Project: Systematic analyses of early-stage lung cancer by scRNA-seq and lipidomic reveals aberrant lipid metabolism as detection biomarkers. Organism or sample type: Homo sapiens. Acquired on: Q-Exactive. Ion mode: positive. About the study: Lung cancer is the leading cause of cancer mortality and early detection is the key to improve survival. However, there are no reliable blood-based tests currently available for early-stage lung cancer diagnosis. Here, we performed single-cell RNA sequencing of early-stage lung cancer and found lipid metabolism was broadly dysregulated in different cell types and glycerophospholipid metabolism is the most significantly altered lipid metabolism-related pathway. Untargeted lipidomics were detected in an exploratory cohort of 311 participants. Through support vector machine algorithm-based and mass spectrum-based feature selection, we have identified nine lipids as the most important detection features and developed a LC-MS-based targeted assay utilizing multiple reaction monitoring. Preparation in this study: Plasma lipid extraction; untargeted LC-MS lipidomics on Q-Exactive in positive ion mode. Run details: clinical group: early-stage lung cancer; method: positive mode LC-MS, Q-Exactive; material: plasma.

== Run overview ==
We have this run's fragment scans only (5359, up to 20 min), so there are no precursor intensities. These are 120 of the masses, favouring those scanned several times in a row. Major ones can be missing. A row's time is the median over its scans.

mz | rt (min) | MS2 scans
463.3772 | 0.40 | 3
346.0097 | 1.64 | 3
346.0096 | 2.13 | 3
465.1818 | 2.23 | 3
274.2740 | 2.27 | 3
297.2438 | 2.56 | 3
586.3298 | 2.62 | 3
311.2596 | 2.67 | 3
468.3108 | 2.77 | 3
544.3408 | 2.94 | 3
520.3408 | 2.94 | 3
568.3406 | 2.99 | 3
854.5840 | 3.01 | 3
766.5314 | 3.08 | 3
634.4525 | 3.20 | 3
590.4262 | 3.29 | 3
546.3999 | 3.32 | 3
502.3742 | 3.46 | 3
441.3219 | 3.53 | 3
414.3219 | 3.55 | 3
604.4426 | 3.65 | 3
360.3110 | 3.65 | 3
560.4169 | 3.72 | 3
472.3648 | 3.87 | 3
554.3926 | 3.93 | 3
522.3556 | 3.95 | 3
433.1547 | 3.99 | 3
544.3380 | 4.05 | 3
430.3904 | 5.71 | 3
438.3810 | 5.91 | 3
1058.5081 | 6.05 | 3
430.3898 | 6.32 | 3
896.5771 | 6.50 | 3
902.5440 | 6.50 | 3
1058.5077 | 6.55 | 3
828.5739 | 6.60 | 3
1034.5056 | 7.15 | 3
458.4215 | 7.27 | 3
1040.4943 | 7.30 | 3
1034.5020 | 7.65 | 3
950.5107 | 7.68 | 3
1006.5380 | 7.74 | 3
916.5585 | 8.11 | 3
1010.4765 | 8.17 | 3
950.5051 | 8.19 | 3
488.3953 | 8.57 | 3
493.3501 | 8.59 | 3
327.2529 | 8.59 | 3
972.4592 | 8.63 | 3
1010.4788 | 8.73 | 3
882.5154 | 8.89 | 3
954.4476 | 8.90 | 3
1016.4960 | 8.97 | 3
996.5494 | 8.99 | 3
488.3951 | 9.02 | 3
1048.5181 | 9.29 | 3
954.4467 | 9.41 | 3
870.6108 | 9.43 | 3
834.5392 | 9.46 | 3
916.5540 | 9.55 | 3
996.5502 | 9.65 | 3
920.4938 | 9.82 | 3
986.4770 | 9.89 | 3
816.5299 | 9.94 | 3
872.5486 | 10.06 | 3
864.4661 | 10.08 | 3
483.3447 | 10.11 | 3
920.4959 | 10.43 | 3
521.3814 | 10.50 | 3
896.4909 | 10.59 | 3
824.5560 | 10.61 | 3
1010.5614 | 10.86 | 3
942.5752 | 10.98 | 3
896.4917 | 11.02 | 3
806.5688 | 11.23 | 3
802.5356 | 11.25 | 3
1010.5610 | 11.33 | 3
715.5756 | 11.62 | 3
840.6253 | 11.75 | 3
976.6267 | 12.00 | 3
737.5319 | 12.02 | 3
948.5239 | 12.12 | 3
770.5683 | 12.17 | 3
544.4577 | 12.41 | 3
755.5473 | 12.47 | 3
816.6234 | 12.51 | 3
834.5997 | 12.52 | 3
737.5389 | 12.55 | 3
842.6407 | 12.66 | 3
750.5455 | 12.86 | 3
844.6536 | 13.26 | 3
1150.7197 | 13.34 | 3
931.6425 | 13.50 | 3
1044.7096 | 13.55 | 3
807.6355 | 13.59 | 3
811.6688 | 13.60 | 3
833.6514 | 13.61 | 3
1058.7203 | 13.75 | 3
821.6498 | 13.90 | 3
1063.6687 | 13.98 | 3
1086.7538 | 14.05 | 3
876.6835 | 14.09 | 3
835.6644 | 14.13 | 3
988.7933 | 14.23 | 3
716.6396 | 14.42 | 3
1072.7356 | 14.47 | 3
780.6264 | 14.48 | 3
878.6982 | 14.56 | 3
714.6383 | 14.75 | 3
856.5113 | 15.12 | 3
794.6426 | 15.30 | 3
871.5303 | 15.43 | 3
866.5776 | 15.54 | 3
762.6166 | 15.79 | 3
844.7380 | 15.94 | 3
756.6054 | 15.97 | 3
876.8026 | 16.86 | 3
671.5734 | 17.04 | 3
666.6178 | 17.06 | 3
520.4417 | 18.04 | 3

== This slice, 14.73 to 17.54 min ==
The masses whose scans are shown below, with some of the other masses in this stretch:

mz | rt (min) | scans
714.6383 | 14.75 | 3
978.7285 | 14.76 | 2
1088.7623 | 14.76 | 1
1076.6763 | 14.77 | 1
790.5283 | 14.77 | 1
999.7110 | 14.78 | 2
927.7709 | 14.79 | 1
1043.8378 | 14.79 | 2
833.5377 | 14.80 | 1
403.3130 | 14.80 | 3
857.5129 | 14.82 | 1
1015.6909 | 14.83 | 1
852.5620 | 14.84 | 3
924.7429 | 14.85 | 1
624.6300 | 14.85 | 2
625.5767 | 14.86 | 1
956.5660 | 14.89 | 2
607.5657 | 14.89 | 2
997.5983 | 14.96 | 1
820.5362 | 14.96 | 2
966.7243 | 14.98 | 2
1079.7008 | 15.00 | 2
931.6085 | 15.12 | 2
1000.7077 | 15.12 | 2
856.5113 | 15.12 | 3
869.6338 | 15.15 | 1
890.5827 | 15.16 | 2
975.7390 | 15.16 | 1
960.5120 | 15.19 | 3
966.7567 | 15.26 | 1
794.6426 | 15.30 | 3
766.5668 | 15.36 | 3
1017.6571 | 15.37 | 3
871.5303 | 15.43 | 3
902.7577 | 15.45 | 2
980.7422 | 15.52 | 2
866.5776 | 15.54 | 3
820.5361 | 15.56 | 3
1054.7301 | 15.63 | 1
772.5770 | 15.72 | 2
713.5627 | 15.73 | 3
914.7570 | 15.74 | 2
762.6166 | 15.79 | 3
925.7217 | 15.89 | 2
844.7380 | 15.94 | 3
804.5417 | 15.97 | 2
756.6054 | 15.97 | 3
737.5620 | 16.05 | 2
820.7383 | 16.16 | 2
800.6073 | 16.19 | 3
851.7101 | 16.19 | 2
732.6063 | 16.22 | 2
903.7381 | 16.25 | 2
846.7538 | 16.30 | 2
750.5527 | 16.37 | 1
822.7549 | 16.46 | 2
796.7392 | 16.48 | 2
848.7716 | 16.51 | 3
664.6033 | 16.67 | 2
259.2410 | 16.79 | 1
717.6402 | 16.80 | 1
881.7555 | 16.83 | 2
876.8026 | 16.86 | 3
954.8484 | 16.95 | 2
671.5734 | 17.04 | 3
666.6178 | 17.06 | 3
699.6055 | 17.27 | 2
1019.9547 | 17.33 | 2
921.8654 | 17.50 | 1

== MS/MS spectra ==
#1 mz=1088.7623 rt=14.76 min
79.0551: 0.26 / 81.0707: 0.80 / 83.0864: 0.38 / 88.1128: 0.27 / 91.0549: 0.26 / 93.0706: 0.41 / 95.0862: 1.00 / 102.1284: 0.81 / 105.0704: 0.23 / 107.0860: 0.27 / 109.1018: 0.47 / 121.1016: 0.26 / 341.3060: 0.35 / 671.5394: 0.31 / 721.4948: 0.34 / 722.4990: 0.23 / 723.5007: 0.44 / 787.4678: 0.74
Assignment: Fragments with one fitting formula: 121.1016 C9H13+, 109.1018 C8H13+, 107.0860 C8H11+, 105.0704 C8H9+, 102.1284 C6H16N+, 95.0862 C7H11+, 93.0706 C7H9+, 91.0549 C7H7+, 88.1128 C5H14N+, 83.0864 C6H11+, 81.0707 C6H9+, 79.0551 C6H7+. No confident formula. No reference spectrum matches.

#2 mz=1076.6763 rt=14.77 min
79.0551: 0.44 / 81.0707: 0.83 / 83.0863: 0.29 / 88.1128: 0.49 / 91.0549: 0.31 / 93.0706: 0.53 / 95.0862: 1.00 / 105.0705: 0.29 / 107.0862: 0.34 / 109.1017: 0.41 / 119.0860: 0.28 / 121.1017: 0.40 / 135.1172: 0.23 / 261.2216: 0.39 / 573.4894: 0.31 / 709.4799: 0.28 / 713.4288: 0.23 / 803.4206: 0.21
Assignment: Fragments with one fitting formula: 135.1172 C10H15+, 121.1017 C9H13+, 119.0860 C9H11+, 109.1017 C8H13+, 107.0862 C8H11+, 105.0705 C8H9+, 95.0862 C7H11+, 93.0706 C7H9+, 91.0549 C7H7+, 88.1128 C5H14N+, 83.0863 C6H11+, 81.0707 C6H9+, 79.0551 C6H7+. No confident formula. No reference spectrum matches.

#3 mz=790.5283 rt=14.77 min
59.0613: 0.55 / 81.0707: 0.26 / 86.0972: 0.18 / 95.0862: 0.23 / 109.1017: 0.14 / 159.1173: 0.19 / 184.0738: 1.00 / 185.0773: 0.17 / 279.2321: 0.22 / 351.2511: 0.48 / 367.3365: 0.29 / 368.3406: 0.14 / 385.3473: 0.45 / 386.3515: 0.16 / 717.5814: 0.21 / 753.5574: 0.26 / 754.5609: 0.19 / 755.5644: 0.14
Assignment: Ion formula probably C41H77NO11P+. This scan alone may not settle the call.
Peak assignments: 385.3473 = C27H45O+; 367.3365 = C27H43+; 279.2321 = C18H31O2+; 159.1173 = C12H15+; 109.1017 = C8H13+; 95.0862 = C7H11+; 86.0972 = C5H12N+; 81.0707 = C6H9+
Structure candidates for C41H77NO11P [M+H]+, most likely first: CCCCCCCCCCCCCCC(=O)OCC(COP(=O)(O)OCC[N+](C)(C)C)OC(=O)CC=CCC1C(O)CC(O)C1C=CC(O)CCCCC, p=5%; CCCCCCCCCCCCCCC(=O)OC(COC(=O)CC=CCC1C(O)CC(O)C1C=CC(O)CCCCC)COP(=O)(O)OCC[N+](C)(C)C, p=5%; CCCCCCCCCCCCCCCC(=O)OCC(COP(=O)(O)OCC[N+](C)(C)C)OC(=O)CCCCCCCC(C=CC=O)OC1CCCCO1, p=3%; something else, p=87%

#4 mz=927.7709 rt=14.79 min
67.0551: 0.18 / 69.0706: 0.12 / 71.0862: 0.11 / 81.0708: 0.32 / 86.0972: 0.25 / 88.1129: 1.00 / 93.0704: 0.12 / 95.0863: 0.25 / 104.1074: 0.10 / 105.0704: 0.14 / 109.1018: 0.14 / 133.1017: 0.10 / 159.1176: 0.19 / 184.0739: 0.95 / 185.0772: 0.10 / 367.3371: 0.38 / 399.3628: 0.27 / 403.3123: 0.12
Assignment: Fragments with one fitting formula: 159.1176 C12H15+, 133.1017 C10H13+, 109.1018 C8H13+, 105.0704 C8H9+, 104.1074 C5H14NO+, 95.0863 C7H11+, 93.0704 C7H9+, 88.1129 C5H14N+, 86.0972 C5H12N+, 81.0708 C6H9+, 71.0862 C5H11+, 69.0706 C5H9+, 67.0551 C5H7+. No confident formula. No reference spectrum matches.

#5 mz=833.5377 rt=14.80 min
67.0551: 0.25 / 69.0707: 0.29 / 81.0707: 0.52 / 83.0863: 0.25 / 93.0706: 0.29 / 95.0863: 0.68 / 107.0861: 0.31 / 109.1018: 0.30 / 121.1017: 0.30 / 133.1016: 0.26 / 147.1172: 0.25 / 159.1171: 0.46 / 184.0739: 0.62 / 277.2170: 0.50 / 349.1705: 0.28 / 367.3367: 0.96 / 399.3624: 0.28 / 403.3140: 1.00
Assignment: Fragments with one fitting formula: 159.1171 C12H15+, 147.1172 C11H15+, 133.1016 C10H13+, 121.1017 C9H13+, 109.1018 C8H13+, 107.0861 C8H11+, 95.0863 C7H11+, 93.0706 C7H9+, 83.0863 C6H11+, 81.0707 C6H9+, 69.0707 C5H9+, 67.0551 C5H7+. No confident formula. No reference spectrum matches.

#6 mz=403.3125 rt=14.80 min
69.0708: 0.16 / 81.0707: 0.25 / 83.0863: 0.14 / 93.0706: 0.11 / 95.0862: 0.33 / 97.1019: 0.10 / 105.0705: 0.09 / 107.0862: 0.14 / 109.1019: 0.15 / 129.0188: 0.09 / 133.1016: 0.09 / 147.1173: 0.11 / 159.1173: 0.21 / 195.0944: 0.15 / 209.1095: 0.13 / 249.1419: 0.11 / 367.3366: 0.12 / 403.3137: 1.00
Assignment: Neutral losses: HCl to 367.3366. Fragments with one fitting formula: 159.1173 C12H15+, 147.1173 C11H15+, 133.1016 C10H13+, 109.1019 C8H13+, 107.0862 C8H11+, 105.0705 C8H9+, 97.1019 C7H13+, 95.0862 C7H11+, 93.0706 C7H9+, 83.0863 C6H11+, 81.0707 C6H9+, 69.0708 C5H9+. Tentative formulas, best first: C28H39N2+, score 0.10. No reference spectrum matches.

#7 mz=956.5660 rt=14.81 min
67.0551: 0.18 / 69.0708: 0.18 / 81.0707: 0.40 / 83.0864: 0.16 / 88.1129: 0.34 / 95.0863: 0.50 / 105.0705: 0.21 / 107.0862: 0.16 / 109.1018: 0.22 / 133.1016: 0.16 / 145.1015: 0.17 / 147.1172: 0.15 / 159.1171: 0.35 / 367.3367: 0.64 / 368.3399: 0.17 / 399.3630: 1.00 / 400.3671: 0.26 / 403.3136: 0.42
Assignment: Fragments with one fitting formula: 147.1172 C11H15+, 145.1015 C11H13+, 133.1016 C10H13+, 109.1018 C8H13+, 107.0862 C8H11+, 105.0705 C8H9+, 95.0863 C7H11+, 88.1129 C5H14N+, 83.0864 C6H11+, 81.0707 C6H9+, 69.0708 C5H9+, 67.0551 C5H7+. No confident formula. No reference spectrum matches.

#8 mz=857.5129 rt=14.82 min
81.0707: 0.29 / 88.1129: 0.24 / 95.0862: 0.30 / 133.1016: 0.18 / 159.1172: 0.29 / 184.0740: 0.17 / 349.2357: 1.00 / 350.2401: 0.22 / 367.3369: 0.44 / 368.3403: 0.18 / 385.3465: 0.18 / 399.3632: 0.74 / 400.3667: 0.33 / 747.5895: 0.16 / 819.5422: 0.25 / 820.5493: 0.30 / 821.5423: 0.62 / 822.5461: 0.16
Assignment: Neutral losses: HCl to 821.5423. Fragments with one fitting formula: 159.1172 C12H15+, 133.1016 C10H13+, 95.0862 C7H11+, 88.1129 C5H14N+, 81.0707 C6H9+. No confident formula. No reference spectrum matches.

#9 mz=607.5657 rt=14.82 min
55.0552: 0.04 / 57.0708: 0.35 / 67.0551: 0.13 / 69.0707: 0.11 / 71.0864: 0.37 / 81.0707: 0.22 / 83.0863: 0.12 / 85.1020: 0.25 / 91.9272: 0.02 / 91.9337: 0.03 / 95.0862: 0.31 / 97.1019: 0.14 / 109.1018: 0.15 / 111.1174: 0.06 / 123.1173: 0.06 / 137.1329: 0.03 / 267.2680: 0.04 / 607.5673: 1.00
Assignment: C39H75O4+; most likely C39H76O5 as [M+H-H2O]+. No structure assigned.
Peak assignments: 607.5673 = C39H75O4+ (precursor); 267.2680 = C18H35O+; 137.1329 = C10H17+; 123.1173 = C9H15+; 111.1174 = C8H15+; 109.1018 = C8H13+; 97.1019 = C7H13+; 95.0862 = C7H11+; 85.1020 = C6H13+; 83.0863 = C6H11+; 81.0707 = C6H9+; 71.0864 = C5H11+; 69.0707 = C5H9+; 67.0551 = C5H7+; 57.0708 = C4H9+; 55.0552 = C4H7+

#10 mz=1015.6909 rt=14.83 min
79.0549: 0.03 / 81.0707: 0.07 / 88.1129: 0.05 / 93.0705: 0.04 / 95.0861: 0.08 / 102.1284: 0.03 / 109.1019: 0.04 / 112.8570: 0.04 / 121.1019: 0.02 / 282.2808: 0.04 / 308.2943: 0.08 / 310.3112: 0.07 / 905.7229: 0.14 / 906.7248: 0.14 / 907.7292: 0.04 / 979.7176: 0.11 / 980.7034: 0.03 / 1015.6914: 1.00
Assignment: Neutral losses: HCl to 979.7176. Fragments with one fitting formula: 121.1019 C9H13+, 109.1019 C8H13+, 102.1284 C6H16N+, 95.0861 C7H11+, 93.0705 C7H9+, 88.1129 C5H14N+, 81.0707 C6H9+, 79.0549 C6H7+. No confident formula. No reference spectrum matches.

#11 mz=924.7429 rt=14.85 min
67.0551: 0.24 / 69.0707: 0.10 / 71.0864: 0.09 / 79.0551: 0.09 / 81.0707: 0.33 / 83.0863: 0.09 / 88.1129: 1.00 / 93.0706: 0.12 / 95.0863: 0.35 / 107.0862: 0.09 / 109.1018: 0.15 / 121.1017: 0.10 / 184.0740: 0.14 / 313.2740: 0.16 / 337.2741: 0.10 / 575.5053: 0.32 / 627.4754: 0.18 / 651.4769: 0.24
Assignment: Fragments with one fitting formula: 121.1017 C9H13+, 109.1018 C8H13+, 107.0862 C8H11+, 95.0863 C7H11+, 93.0706 C7H9+, 88.1129 C5H14N+, 83.0863 C6H11+, 81.0707 C6H9+, 79.0551 C6H7+, 71.0864 C5H11+, 69.0707 C5H9+, 67.0551 C5H7+. No confident formula. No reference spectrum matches.

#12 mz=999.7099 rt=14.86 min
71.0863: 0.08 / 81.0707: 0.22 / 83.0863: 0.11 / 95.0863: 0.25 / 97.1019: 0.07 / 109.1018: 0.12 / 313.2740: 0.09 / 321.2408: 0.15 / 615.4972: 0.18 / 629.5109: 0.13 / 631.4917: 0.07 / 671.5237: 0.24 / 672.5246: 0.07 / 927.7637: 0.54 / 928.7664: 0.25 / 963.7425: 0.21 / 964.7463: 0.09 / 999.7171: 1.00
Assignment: Neutral losses: HCl to 963.7425. Fragments with one fitting formula: 109.1018 C8H13+, 97.1019 C7H13+, 95.0863 C7H11+, 83.0863 C6H11+, 81.0707 C6H9+, 71.0863 C5H11+. No confident formula. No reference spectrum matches.

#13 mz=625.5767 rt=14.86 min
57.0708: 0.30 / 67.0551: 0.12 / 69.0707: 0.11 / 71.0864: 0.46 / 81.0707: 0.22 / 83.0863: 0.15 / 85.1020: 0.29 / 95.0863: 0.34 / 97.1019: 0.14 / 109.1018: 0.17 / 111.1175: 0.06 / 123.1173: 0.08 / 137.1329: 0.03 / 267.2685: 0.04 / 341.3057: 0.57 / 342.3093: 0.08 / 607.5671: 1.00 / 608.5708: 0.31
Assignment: Appears at about the same time as scan 9, and together they fit one molecule, C39H76O5, as [M+H-H2O]+ there and [M+H]+ here. Level 3: C39H76O5 | [M+H]+ | DG 18:0_18:0 or isomer.
Peak assignments: 607.5671 = C39H75O4+ (loss of H2O); 341.3057 = C21H41O3+; 267.2685 = C18H35O+; 137.1329 = C10H17+; 123.1173 = C9H15+; 111.1175 = C8H15+; 109.1018 = C8H13+; 97.1019 = C7H13+; 95.0863 = C7H11+; 85.1020 = C6H13+; 83.0863 = C6H11+; 81.0707 = C6H9+; 71.0864 = C5H11+; 69.0707 = C5H9+; 67.0551 = C5H7+; 57.0708 = C4H9+

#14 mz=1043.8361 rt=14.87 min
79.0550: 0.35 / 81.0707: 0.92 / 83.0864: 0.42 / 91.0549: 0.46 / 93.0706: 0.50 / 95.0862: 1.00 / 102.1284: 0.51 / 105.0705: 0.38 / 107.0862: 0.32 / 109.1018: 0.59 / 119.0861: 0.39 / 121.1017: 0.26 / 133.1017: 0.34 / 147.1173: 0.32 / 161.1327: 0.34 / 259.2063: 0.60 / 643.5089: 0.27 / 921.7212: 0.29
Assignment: Fragments with one fitting formula: 147.1173 C11H15+, 133.1017 C10H13+, 121.1017 C9H13+, 119.0861 C9H11+, 109.1018 C8H13+, 107.0862 C8H11+, 105.0705 C8H9+, 102.1284 C6H16N+, 95.0862 C7H11+, 93.0706 C7H9+, 91.0549 C7H7+, 83.0864 C6H11+, 81.0707 C6H9+, 79.0550 C6H7+. No confident formula. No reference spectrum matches.

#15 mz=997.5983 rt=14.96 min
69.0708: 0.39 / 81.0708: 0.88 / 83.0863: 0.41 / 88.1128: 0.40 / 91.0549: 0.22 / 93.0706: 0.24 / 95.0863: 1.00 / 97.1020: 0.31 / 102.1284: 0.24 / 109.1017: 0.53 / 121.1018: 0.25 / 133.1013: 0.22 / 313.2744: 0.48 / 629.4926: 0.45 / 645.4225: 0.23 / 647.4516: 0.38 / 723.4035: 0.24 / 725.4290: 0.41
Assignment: Fragments with one fitting formula: 133.1013 C10H13+, 121.1018 C9H13+, 109.1017 C8H13+, 102.1284 C6H16N+, 97.1020 C7H13+, 95.0863 C7H11+, 93.0706 C7H9+, 91.0549 C7H7+, 88.1128 C5H14N+, 83.0863 C6H11+, 81.0708 C6H9+, 69.0708 C5H9+. No confident formula. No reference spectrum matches.

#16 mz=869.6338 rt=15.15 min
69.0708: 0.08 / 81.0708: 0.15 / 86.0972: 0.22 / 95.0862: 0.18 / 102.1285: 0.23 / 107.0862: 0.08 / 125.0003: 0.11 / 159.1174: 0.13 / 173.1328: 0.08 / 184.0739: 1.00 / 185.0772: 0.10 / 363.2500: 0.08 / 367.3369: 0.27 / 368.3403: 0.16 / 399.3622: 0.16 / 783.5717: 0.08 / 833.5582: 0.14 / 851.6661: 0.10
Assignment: Fragments with one fitting formula: 159.1174 C12H15+, 107.0862 C8H11+, 102.1285 C6H16N+, 95.0862 C7H11+, 86.0972 C5H12N+, 81.0708 C6H9+, 69.0708 C5H9+. No confident formula. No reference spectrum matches.

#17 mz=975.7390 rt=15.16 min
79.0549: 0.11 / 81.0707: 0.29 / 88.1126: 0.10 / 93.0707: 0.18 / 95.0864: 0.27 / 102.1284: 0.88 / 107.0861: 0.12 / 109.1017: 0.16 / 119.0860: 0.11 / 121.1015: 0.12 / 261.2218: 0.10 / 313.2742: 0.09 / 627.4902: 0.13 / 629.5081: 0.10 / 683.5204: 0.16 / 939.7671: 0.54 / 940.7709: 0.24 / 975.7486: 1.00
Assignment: Neutral losses: HCl to 939.7671. Fragments with one fitting formula: 121.1015 C9H13+, 119.0860 C9H11+, 109.1017 C8H13+, 107.0861 C8H11+, 102.1284 C6H16N+, 95.0864 C7H11+, 93.0707 C7H9+, 88.1126 C5H14N+, 81.0707 C6H9+, 79.0549 C6H7+. No confident formula. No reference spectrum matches.

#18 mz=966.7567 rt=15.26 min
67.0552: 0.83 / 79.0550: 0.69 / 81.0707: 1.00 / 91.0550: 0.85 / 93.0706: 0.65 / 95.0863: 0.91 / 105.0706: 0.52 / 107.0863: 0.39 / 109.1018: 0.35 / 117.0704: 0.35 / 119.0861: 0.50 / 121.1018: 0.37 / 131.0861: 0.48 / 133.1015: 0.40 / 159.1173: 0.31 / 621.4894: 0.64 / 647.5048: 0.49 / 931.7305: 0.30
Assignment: Ion formula C63H100NO6+; adduct and structure open. Likely class: Glycerolipids. This scan alone may not settle the call.
Peak assignments: 647.5048 = C43H67O4+; 621.4894 = C41H65O4+; 159.1173 = C12H15+; 133.1015 = C10H13+; 131.0861 = C10H11+; 121.1018 = C9H13+; 119.0861 = C9H11+; 117.0704 = C9H9+; 109.1018 = C8H13+; 107.0863 = C8H11+; 105.0706 = C8H9+; 95.0863 = C7H11+; 93.0706 = C7H9+; 91.0550 = C7H7+; 81.0707 = C6H9+; 79.0550 = C6H7+; 67.0552 = C5H7+

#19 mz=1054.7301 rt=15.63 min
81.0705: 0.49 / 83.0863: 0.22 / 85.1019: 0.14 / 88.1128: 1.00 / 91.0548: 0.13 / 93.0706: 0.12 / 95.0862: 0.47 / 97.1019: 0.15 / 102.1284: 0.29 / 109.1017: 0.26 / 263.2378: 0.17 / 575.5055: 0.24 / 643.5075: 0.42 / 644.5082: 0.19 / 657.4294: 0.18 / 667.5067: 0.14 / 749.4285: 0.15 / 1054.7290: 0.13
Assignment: Fragments with one fitting formula: 109.1017 C8H13+, 102.1284 C6H16N+, 97.1019 C7H13+, 95.0862 C7H11+, 93.0706 C7H9+, 91.0548 C7H7+, 88.1128 C5H14N+, 85.1019 C6H13+, 83.0863 C6H11+, 81.0705 C6H9+. No confident formula. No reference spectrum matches.

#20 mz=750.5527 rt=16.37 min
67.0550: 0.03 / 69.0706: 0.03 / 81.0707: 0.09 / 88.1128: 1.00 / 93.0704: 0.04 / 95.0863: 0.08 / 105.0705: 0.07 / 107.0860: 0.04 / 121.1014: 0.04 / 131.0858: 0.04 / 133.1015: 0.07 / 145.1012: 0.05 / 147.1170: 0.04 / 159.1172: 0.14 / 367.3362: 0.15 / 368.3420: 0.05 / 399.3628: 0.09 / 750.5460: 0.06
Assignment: Fragments with one fitting formula: 159.1172 C12H15+, 133.1015 C10H13+, 105.0705 C8H9+, 95.0863 C7H11+, 88.1128 C5H14N+, 81.0707 C6H9+. Tentative formulas, best first: C43H76NO9+, score 0.44. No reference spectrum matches.

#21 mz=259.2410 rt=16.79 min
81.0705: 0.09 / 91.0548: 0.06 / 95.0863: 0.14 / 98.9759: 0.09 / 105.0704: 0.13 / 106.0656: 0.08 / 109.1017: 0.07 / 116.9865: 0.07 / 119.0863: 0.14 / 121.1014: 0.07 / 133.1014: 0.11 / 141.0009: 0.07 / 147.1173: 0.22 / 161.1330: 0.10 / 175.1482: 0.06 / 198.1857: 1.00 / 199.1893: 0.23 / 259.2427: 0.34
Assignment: Fragments with one fitting formula: 161.1330 C12H17+, 147.1173 C11H15+, 133.1014 C10H13+, 121.1014 C9H13+, 119.0863 C9H11+, 109.1017 C8H13+, 105.0704 C8H9+, 95.0863 C7H11+, 91.0548 C7H7+, 81.0705 C6H9+. No confident formula. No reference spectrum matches.

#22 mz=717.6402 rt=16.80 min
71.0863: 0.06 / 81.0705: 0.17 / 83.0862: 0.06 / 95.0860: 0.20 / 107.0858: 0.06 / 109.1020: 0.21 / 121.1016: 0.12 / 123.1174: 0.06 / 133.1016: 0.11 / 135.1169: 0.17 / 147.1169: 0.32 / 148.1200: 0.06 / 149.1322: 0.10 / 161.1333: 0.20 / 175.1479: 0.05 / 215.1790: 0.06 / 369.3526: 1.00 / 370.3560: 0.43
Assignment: Fragments with one fitting formula: 161.1333 C12H17+, 133.1016 C10H13+, 123.1174 C9H15+, 121.1016 C9H13+, 109.1020 C8H13+, 107.0858 C8H11+, 95.0860 C7H11+, 83.0862 C6H11+, 81.0705 C6H9+, 71.0863 C5H11+. No confident formula. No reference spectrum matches.

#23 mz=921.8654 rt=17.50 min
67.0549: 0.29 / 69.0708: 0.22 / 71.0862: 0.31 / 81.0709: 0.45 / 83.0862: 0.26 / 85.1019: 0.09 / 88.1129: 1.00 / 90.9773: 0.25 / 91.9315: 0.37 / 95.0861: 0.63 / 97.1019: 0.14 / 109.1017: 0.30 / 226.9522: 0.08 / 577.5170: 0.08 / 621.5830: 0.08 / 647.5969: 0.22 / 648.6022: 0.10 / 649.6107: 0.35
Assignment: Ion formula probably C57H113N2O6+. This ion alone may not settle the call.
Peak assignments: 621.5830 = C40H77O4+; 577.5170 = C32H69N2O6+; 109.1017 = C8H13+; 97.1019 = C7H13+; 95.0861 = C7H11+; 88.1129 = C5H14N+; 85.1019 = C6H13+; 83.0862 = C6H11+; 81.0709 = C6H9+; 71.0862 = C5H11+; 69.0708 = C5H9+; 67.0549 = C5H7+

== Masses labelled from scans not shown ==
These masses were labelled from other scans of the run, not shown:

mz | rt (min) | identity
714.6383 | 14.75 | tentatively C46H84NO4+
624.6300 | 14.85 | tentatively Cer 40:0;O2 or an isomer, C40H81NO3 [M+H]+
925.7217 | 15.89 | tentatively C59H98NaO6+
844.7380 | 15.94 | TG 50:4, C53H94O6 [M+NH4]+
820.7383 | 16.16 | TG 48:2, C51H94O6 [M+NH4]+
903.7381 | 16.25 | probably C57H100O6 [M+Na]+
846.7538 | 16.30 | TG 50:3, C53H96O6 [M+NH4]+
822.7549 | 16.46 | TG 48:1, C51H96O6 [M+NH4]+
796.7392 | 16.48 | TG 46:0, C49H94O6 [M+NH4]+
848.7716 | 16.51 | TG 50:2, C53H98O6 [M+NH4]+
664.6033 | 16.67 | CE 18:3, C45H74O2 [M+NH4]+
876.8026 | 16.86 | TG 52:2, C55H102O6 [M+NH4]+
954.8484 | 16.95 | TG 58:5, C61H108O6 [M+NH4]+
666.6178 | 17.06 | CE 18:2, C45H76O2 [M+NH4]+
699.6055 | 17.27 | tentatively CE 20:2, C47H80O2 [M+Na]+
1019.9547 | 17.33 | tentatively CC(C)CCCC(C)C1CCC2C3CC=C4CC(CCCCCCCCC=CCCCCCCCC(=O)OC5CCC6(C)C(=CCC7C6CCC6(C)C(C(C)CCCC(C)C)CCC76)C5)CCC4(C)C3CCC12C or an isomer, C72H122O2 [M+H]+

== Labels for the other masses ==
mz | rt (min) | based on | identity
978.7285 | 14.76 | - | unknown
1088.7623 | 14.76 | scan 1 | unknown
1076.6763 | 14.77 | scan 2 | unknown
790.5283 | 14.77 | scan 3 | tentatively C41H77NO11P+
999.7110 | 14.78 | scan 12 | unknown
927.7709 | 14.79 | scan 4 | unknown
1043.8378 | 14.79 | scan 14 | unknown
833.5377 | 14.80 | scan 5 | unknown
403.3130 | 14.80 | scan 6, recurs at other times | unknown (perhaps background, or a peak's tail)
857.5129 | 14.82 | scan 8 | unknown
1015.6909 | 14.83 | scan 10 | unknown
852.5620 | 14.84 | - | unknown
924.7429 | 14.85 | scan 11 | unknown
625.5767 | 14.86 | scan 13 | tentatively DG 18:0_18:0 or an isomer, C39H76O5 [M+H]+
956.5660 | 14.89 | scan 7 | unknown
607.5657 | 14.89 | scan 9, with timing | probably [M+H-H2O]+ of the molecule that gives 625.5767 (tentatively DG 18:0_18:0 or an isomer)
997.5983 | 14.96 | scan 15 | unknown
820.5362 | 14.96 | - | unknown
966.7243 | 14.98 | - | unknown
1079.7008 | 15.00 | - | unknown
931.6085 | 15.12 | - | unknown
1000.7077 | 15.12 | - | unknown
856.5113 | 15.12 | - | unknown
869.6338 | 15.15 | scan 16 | unknown
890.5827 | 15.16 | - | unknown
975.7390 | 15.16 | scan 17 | unknown
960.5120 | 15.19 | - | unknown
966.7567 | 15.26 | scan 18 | probably C63H100NO6+
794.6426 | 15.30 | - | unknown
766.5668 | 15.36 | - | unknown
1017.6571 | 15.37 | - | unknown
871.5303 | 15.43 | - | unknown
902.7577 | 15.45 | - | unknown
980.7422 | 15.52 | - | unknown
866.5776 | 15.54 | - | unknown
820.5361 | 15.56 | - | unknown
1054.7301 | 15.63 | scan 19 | unknown
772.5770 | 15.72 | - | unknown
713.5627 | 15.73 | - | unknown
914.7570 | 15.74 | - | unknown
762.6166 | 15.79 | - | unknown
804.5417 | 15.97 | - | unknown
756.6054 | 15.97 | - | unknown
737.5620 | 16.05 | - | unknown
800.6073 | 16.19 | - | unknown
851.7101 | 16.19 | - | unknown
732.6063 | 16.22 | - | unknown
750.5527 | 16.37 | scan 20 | unknown
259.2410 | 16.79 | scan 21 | unknown
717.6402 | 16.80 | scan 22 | unknown
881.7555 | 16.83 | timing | probably [M+Na]+ of the molecule that gives 876.8026 (TG 52:2)
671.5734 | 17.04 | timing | probably [M+Na]+ of the molecule that gives 666.6178 (CE 18:2)
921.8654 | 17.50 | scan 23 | tentatively C57H113N2O6+

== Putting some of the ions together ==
- At 14.86 min, 2 masses probably come from one molecule, tentatively DG 18:0_18:0 or an isomer (C39H76O5): 625.5767 [M+H]+ and 607.5657 [M+H-H2O]+.
- At 16.86 min, 2 masses probably come from one molecule, TG 52:2 (C55H102O6): 876.8026 [M+NH4]+ and 881.7555 [M+Na]+.
- At 17.06 min, 2 masses probably come from one molecule, CE 18:2 (C45H76O2): 666.6178 [M+NH4]+ and 671.5734 [M+Na]+.